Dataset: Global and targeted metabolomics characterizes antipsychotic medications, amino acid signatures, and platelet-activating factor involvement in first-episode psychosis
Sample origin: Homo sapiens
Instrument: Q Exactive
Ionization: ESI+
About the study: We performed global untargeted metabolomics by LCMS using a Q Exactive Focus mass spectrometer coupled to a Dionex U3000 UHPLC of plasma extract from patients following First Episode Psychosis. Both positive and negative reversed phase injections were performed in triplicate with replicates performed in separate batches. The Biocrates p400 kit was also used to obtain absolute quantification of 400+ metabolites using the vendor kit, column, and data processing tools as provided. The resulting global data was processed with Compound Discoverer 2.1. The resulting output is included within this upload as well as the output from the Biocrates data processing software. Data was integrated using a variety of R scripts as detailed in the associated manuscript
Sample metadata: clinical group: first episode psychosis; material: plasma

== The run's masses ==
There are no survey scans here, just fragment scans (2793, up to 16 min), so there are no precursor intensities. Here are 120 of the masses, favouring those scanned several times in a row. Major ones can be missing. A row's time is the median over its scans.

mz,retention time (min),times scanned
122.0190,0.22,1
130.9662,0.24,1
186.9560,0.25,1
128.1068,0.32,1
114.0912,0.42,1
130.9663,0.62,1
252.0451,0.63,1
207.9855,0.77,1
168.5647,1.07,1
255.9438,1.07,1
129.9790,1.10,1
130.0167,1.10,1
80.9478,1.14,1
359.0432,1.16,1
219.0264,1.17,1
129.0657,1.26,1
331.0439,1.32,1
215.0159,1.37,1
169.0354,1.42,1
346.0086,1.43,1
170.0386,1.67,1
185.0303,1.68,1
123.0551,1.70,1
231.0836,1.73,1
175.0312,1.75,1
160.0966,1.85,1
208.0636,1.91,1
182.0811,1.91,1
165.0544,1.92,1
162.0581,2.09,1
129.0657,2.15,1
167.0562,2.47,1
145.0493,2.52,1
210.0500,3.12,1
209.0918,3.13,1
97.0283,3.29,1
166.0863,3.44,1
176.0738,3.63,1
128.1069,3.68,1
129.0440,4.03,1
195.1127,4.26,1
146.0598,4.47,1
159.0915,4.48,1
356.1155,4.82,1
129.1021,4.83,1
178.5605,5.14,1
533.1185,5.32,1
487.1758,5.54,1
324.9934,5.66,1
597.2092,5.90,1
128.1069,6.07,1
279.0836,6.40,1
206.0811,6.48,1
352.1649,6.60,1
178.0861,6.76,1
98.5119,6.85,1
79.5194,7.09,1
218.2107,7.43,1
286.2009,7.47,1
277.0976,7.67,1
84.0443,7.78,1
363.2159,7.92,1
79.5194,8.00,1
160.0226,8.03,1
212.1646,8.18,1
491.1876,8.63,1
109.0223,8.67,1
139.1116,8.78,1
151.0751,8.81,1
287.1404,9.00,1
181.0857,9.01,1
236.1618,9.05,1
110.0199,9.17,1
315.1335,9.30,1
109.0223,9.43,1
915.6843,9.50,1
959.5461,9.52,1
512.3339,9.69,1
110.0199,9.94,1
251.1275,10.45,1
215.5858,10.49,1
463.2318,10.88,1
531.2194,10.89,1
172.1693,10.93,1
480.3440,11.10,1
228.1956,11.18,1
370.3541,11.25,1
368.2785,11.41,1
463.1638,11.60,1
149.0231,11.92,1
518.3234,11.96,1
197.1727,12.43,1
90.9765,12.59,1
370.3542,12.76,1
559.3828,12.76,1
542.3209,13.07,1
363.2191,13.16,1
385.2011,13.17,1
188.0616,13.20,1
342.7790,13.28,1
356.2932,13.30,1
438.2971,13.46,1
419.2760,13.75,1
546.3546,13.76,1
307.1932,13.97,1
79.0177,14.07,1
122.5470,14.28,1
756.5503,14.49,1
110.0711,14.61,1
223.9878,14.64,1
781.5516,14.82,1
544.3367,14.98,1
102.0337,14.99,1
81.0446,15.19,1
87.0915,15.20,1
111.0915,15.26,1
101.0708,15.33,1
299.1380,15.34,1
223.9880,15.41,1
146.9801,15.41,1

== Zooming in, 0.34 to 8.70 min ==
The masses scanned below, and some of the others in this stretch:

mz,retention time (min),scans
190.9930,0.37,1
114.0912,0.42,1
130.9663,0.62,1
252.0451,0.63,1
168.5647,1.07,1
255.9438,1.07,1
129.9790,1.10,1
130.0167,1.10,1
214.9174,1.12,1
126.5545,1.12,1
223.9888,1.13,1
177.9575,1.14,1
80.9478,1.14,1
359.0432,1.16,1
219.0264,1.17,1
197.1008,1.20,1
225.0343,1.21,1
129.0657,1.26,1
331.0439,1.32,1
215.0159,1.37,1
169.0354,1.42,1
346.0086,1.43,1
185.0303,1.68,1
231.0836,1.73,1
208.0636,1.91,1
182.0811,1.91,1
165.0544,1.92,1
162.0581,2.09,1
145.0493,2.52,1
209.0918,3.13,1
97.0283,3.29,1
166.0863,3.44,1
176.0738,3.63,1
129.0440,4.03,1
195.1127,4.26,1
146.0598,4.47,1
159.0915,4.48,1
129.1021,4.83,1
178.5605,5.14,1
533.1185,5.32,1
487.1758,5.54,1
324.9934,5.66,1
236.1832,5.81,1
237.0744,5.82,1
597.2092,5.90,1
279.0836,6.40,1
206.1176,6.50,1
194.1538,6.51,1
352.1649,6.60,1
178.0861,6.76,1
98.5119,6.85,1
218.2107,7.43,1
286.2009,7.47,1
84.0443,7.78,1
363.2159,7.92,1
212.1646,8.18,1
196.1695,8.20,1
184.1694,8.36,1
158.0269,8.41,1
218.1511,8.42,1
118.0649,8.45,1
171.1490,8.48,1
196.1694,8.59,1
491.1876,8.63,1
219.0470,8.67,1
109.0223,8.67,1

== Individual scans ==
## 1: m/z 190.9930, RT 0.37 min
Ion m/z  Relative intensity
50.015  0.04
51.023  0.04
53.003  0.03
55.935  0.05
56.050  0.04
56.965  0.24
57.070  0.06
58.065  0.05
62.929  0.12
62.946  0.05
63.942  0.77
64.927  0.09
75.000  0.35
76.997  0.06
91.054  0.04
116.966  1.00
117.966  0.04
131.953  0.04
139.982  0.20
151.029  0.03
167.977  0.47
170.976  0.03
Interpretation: Likely inorganic or metal-containing ion. Confidence 0.65.

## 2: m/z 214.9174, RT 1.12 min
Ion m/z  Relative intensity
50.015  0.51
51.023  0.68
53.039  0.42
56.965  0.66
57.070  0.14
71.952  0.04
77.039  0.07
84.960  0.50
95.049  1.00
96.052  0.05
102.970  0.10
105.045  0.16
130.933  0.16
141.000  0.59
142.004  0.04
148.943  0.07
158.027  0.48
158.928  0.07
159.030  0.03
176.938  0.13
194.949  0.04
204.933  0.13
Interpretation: No confident formula. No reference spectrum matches.

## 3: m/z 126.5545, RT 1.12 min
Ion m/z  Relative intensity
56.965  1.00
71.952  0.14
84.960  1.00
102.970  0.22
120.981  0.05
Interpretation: Likely inorganic or metal-containing ion. Confidence 0.80.

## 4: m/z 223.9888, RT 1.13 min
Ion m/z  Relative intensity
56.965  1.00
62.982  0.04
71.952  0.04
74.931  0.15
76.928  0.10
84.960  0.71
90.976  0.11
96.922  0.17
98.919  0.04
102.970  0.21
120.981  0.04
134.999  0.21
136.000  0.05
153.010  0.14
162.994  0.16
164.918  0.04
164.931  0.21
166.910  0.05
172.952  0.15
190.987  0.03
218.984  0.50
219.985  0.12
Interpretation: Likely inorganic or metal-containing ion. Confidence 0.80.

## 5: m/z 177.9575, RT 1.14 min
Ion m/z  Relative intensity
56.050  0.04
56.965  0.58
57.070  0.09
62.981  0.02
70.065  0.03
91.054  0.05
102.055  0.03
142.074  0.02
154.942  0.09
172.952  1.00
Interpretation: Likely inorganic or metal-containing ion. Confidence 0.80.

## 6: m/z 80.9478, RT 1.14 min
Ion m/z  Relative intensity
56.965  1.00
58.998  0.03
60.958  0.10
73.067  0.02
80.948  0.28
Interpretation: Likely inorganic or metal-containing ion. A better scan would help confirm this. Confidence 0.76.

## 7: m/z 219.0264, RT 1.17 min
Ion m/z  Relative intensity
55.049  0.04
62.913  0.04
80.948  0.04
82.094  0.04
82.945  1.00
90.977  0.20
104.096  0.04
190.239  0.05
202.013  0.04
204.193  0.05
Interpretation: Likely inorganic or metal-containing ion. A better scan would help confirm this. Confidence 0.78.

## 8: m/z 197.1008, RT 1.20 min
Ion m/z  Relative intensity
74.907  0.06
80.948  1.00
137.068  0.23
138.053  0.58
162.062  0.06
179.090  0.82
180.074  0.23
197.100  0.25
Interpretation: Likely Arginine, NC(N)=NCCCC(N)C(=O)O (C6H14N4O2, [M+Na]+). Confidence 0.76. Likely class: Carboxylic acids and derivatives.
Possible structures for C6H14N4O2 [M+Na]+ (probability):
Arginine, NC(N)=NCCCC(N)C(=O)O (0.76)
none of these (0.24)
Peaks:
137.068: C5H10N2NaO+ (CH4N2O lost)
138.053: C5H9NNaO2+ (CH5N3 lost)
179.090: C6H12N4NaO+ (H2O lost)
180.074: C6H11N3NaO2+ (NH3 lost)
197.100: C6H14N4NaO2+ precursor

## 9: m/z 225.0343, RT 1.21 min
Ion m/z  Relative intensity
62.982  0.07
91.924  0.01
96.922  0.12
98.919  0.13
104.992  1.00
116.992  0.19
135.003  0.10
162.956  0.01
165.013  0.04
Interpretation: Tentative formulas, best first: C7H14O4PS+, score 0.23. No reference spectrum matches.

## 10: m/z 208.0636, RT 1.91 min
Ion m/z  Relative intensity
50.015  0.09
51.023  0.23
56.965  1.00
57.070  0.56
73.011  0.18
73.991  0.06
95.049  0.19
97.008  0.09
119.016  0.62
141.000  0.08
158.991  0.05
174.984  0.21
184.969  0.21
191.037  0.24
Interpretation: Composition C7H14NO4S+; not identified further. Confidence 0.93.
Possible structures for C7H13NO4S [M+H]+ (probability):
Isobuteine, CC(CSCC(N)C(=O)O)C(=O)O (0.21)
none of these (0.79)
Peaks:
51.023: C4H3+
57.070: C4H9+ (C3H5NO4S lost)
73.011: C3H5S+ (C4H9NO4 lost)
95.049: C6H7O+
119.016: C4H7O2S+ (C3H7NO2 lost)
141.000: C6H5O2S+
191.037: C7H11O4S+ (NH3 lost)

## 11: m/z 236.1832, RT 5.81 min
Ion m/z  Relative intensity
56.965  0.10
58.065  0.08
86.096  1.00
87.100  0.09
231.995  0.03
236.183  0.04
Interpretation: Ion C14H23N2O+, likely [M+H]+ of C14H22N2O; structure open. What was isolated is the M+1 isotope of that ion. Confidence 0.91.

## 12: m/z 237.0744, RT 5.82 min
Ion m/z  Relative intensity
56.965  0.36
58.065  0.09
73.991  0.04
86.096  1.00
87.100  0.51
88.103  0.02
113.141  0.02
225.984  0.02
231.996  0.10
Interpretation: By mass alone: 86.096 C5H12N+, 58.065 C3H8N+. Often a marker: 86.096 (leucine or isoleucine immonium); isomers are possible. No confident formula. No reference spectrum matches.

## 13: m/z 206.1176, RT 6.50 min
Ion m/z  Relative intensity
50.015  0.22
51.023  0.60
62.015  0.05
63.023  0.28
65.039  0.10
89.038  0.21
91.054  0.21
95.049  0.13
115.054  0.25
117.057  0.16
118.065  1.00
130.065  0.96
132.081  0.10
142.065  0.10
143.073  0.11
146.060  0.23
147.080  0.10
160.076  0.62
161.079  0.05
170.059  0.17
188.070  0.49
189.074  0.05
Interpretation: Best ion formula, uncertain: C12H16NO2+. Confidence 0.53.
Peaks:
50.015: C4H2+•
51.023: C4H3+ (C8H13NO2 lost)
63.023: C5H3+ (C7H13NO2 lost)
65.039: C5H5+ (C7H11NO2 lost)
89.038: C7H5+ (C5H11NO2 lost)
91.054: C7H7+ (C5H9NO2 lost)
95.049: C6H7O+ (C6H9NO lost)
115.054: C9H7+ (C3H9NO2 lost)
117.057: C8H7N+•
118.065: C8H8N+ (C4H8O2 lost)
130.065: C9H8N+ (C3H8O2 lost)
132.081: C9H10N+ (C3H6O2 lost)
142.065: C10H8N+
143.073: C10H9N+•
146.060: C9H8NO+ (C3H8O lost)
147.080: C10H11O+ (C2H5NO lost)
160.076: C10H10NO+ (C2H6O lost)

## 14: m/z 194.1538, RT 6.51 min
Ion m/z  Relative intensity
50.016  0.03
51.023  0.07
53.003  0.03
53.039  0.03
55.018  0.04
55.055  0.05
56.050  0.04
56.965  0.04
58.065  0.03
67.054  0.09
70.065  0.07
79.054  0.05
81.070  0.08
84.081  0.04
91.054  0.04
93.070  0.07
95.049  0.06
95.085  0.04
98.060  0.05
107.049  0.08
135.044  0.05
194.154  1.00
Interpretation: Best ion formula, uncertain: C12H20NO+. Confidence 0.76.
Peaks:
50.016: C4H2+•
51.023: C4H3+ (C8H17NO lost)
53.003: C3HO+ (C9H19N lost)
53.039: C4H5+ (C8H15NO lost)
55.018: C3H3O+ (C9H17N lost)
55.055: C4H7+ (C8H13NO lost)
56.050: C3H6N+ (C9H14O lost)
58.065: C3H8N+ (C9H12O lost)
67.054: C5H7+ (C7H13NO lost)
70.065: C4H8N+ (C8H12O lost)
79.054: C6H7+ (C6H13NO lost)
81.070: C6H9+ (C6H11NO lost)
84.081: C5H10N+ (C7H10O lost)
91.054: C7H7+ (C5H13NO lost)
93.070: C7H9+ (C5H11NO lost)
95.049: C6H7O+ (C6H13N lost)
95.085: C7H11+ (C5H9NO lost)
98.060: C5H8NO+ (C7H12 lost)
107.049: C7H7O+ (C5H13N lost)
194.154: C12H20NO+ precursor

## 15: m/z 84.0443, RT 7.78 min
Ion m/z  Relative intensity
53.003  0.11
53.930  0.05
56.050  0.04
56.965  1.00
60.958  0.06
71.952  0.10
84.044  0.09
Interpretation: Composition C4H6NO+; not identified further. Possibly formed in the source. Much of the strong signal is not assigned to this ion.

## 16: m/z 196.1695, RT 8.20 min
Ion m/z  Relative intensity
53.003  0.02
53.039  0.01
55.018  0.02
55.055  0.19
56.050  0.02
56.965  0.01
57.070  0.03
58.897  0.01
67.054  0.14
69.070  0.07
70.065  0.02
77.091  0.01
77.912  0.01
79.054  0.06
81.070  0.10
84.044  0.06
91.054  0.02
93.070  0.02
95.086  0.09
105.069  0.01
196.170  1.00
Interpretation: Ion C12H22NO+, likely [M+H]+ of C12H21NO; structure open. Confidence 0.74.
Possible structures for C12H21NO [M+H]+ (probability):
5-[(E)-oct-1-enyl]pyrrolidin-2-one, CCCCCCC=CC1CCC(=O)N1 (0.16)
none of these (0.84)
Peaks:
53.003: C3HO+ (C9H21N lost)
53.039: C4H5+ (C8H17NO lost)
55.018: C3H3O+ (C9H19N lost)
55.055: C4H7+ (C8H15NO lost)
56.050: C3H6N+ (C9H16O lost)
57.070: C4H9+ (C8H13NO lost)
67.054: C5H7+ (C7H15NO lost)
69.070: C5H9+ (C7H13NO lost)
70.065: C4H8N+ (C8H14O lost)
79.054: C6H7+ (C6H15NO lost)
81.070: C6H9+ (C6H13NO lost)
84.044: C4H6NO+ (C8H16 lost)
91.054: C7H7+
93.070: C7H9+ (C5H13NO lost)
95.086: C7H11+ (C5H11NO lost)
105.069: C8H9+
196.170: C12H22NO+ precursor

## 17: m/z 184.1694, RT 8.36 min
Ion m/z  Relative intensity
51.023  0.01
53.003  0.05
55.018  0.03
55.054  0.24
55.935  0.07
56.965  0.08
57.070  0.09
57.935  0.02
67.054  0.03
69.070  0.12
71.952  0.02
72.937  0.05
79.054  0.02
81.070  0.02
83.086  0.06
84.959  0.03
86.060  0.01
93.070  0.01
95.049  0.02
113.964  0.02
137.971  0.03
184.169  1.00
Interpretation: Composition C11H22NO+; not identified further. Confidence 0.98.
Peaks:
51.023: C4H3+
53.003: C3HO+
55.018: C3H3O+ (C8H19N lost)
55.054: C4H7+ (C7H15NO lost)
57.070: C4H9+ (C7H13NO lost)
67.054: C5H7+ (C6H15NO lost)
69.070: C5H9+ (C6H13NO lost)
79.054: C6H7+
81.070: C6H9+ (C5H13NO lost)
83.086: C6H11+ (C5H11NO lost)
86.060: C4H8NO+ (C7H14 lost)
93.070: C7H9+
95.049: C6H7O+
184.169: C11H22NO+ precursor

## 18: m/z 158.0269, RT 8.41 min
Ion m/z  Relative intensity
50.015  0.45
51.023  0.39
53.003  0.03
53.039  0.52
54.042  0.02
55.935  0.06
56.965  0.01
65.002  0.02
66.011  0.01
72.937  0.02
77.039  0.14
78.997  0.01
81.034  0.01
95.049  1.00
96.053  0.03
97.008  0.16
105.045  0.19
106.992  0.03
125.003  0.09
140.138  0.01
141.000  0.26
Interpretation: [M+H]+ of C6H7NO2S. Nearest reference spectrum Benzenesulfonamide, c1ccc(S(N)(=O)=O)cc1; the fit is partial, so an isomer is as likely.
Peaks:
50.015: C4H2+•
51.023: C4H3+ (C2H5NO2S lost)
53.039: C4H5+ (C2H3NO2S lost)
65.002: C4HO+ (C2H7NOS lost)
77.039: C6H5+ (H3NO2S lost)
81.034: C5H5O+ (CH3NOS lost)
95.049: C6H7O+ (HNOS lost)

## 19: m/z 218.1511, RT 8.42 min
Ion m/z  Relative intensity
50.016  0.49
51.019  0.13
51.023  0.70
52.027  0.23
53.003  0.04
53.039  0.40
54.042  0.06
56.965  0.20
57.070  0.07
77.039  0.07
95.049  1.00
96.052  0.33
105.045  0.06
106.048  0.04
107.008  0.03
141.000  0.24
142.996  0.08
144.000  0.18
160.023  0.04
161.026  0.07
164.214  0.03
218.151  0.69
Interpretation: Composition C12H21NNaO+; not identified further. Another ion of the same compound would help confirm this. Confidence 0.97.
Peaks:
50.016: C4H2+•
51.023: C4H3+ (C8H18NNaO lost)
53.003: C3HO+ (C9H20NNa lost)
53.039: C4H5+ (C8H16NNaO lost)
57.070: C4H9+ (C8H12NNaO lost)
77.039: C6H5+
95.049: C6H7O+ (C6H14NNa lost)
218.151: C12H21NNaO+ precursor

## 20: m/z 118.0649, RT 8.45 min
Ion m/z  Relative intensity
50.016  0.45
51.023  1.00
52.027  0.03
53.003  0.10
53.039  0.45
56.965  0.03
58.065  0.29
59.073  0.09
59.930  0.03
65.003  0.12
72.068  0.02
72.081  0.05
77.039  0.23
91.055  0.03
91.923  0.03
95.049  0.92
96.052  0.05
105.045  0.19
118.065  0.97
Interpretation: Composition C8H8N+; not identified further. Confidence 0.99.
Peaks:
50.016: C4H2+•
51.023: C4H3+ (C4H5N lost)
53.039: C4H5+ (C4H3N lost)
77.039: C6H5+ (C2H3N lost)
118.065: C8H8N+ precursor

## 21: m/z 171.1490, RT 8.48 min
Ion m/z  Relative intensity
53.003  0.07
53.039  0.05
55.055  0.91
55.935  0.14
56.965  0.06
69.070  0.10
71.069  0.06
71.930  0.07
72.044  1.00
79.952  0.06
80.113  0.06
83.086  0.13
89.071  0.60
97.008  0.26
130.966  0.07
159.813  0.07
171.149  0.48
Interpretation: Ion C9H19N2O+, likely [M+H]+ of C9H18N2O; structure open. Confidence 0.93.
Possible structures for C9H18N2O [M+H]+ (probability):
3-Cyclohexyl-1,1-dimethylurea, CN(C)C(=O)NC1CCCCC1 (0.30)
N,N,4,4,6-pentamethyl-5,6-dihydro-1,3-oxazin-2-amine, CC1CC(C)(C)N=C(N(C)C)O1 (0.03)
none of these (0.67)
Peaks:
53.003: C3HO+
53.039: C4H5+ (C5H14N2O lost)
55.055: C4H7+ (C5H12N2O lost)
69.070: C5H9+ (C4H10N2O lost)
72.044: C3H6NO+ (C6H13N lost)
83.086: C6H11+ (C3H8N2O lost)
89.071: C3H9N2O+ (C6H10 lost)
171.149: C9H19N2O+ precursor

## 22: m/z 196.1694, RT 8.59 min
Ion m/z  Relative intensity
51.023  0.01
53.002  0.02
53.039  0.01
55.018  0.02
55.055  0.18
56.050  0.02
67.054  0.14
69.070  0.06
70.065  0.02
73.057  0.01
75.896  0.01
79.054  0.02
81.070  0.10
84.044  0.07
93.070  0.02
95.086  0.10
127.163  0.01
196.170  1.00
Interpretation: Composition C12H22NO+; not identified further. Confidence 1.00.
Peaks:
51.023: C4H3+ (C8H19NO lost)
53.002: C3HO+ (C9H21N lost)
53.039: C4H5+ (C8H17NO lost)
55.018: C3H3O+ (C9H19N lost)
55.055: C4H7+ (C8H15NO lost)
56.050: C3H6N+ (C9H16O lost)
67.054: C5H7+ (C7H15NO lost)
69.070: C5H9+ (C7H13NO lost)
70.065: C4H8N+ (C8H14O lost)
79.054: C6H7+ (C6H15NO lost)
81.070: C6H9+ (C6H13NO lost)
84.044: C4H6NO+ (C8H16 lost)
93.070: C7H9+ (C5H13NO lost)
95.086: C7H11+ (C5H11NO lost)
196.170: C12H22NO+ precursor

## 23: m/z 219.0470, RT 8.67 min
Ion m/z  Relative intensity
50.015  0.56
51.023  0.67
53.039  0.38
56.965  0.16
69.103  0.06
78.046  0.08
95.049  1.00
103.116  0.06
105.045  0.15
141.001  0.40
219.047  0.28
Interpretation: C12H10O2S, seen as [M+H]+; assigned to Diphenylsulfone, O=S(=O)(c1ccccc1)c1ccccc1. Confidence 0.93.
Possible structures for C12H10O2S [M+H]+ (probability):
Diphenylsulfone, O=S(=O)(c1ccccc1)c1ccccc1 (0.93)
none of these (0.07)
Peaks:
50.015: C4H2+•
51.023: C4H3+ (C8H8O2S lost)
53.039: C4H5+ (C8H6O2S lost)
95.049: C6H7O+ (C6H4OS lost)
141.001: C6H5O2S+ (*S(=O)(=O)c1ccccc1)
219.047: C12H11O2S+ precursor

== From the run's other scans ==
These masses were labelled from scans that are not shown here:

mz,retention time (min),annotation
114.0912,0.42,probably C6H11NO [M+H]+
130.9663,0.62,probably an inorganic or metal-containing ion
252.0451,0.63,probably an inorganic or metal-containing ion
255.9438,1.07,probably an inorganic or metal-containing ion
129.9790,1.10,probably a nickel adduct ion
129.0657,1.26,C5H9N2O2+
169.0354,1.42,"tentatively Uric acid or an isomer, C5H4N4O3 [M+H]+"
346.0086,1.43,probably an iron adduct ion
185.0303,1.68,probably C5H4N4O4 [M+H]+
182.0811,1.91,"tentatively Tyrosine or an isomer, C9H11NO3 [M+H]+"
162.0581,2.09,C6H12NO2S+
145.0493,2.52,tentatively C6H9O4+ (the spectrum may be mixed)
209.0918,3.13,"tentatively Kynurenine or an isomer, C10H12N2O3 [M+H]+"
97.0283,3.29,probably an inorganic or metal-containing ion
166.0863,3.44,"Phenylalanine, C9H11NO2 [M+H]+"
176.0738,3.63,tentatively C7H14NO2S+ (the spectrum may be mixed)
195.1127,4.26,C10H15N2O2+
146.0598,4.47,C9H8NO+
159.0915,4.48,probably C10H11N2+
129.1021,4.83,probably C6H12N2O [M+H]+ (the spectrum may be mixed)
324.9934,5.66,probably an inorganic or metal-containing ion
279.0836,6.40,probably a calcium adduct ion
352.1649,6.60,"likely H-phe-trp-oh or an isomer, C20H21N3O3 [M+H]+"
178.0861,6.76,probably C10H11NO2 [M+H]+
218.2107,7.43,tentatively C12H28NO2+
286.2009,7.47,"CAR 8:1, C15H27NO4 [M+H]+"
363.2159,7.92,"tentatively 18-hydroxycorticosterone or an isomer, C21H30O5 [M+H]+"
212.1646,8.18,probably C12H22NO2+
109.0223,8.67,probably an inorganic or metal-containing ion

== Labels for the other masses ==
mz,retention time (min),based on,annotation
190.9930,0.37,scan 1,probably an inorganic or metal-containing ion
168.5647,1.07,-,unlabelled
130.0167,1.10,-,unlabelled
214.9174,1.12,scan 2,unlabelled
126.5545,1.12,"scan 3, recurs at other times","probably an inorganic or metal-containing ion (perhaps background, or a peak's tail)"
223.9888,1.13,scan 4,probably an inorganic or metal-containing ion
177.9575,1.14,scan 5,probably an inorganic or metal-containing ion
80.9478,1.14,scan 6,probably an inorganic or metal-containing ion
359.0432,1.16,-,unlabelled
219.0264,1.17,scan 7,probably an inorganic or metal-containing ion
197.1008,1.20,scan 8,"likely Arginine, C6H14N4O2 [M+Na]+"
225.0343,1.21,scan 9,unlabelled
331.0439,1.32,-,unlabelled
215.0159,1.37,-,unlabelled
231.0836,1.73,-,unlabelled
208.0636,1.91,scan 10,C7H14NO4S+
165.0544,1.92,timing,probably [M+H-NH3]+ of the molecule that gives 182.0811 (tentatively Tyrosine or an isomer)
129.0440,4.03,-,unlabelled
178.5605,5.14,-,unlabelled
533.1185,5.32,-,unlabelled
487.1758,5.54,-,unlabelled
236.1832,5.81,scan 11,perhaps an isotope peak of C14H23N2O+
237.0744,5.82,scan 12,unlabelled
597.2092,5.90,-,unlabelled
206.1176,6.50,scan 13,tentatively C12H16NO2+
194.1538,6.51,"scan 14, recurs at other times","tentatively C12H20NO+ (perhaps background, or a peak's tail)"
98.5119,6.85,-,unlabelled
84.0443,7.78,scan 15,probably C4H6NO+ (the spectrum may be mixed)
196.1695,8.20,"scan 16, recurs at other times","probably C12H21NO [M+H]+ (perhaps background, or a peak's tail)"
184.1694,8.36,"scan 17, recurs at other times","C11H22NO+ (perhaps background, or a peak's tail)"
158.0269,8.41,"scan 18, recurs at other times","tentatively Benzenesulfonamide or an isomer, C6H7NO2S [M+H]+ (perhaps background, or a peak's tail)"
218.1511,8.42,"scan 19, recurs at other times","probably C12H21NNaO+ (perhaps background, or a peak's tail)"
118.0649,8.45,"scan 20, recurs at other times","C8H8N+ (perhaps background, or a peak's tail)"
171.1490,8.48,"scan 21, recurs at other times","probably C9H18N2O [M+H]+ (perhaps background, or a peak's tail)"
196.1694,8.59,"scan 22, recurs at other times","C12H22NO+ (perhaps background, or a peak's tail)"
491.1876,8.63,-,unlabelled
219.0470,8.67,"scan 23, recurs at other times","Diphenylsulfone, C12H10O2S [M+H]+, usually a lab contaminant (perhaps background, or a peak's tail)"

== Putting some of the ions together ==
- At 1.91 min, 2 masses probably come from one molecule, tentatively Tyrosine or an isomer (C9H11NO3): 182.0811 [M+H]+ and 165.0544 [M+H-NH3]+.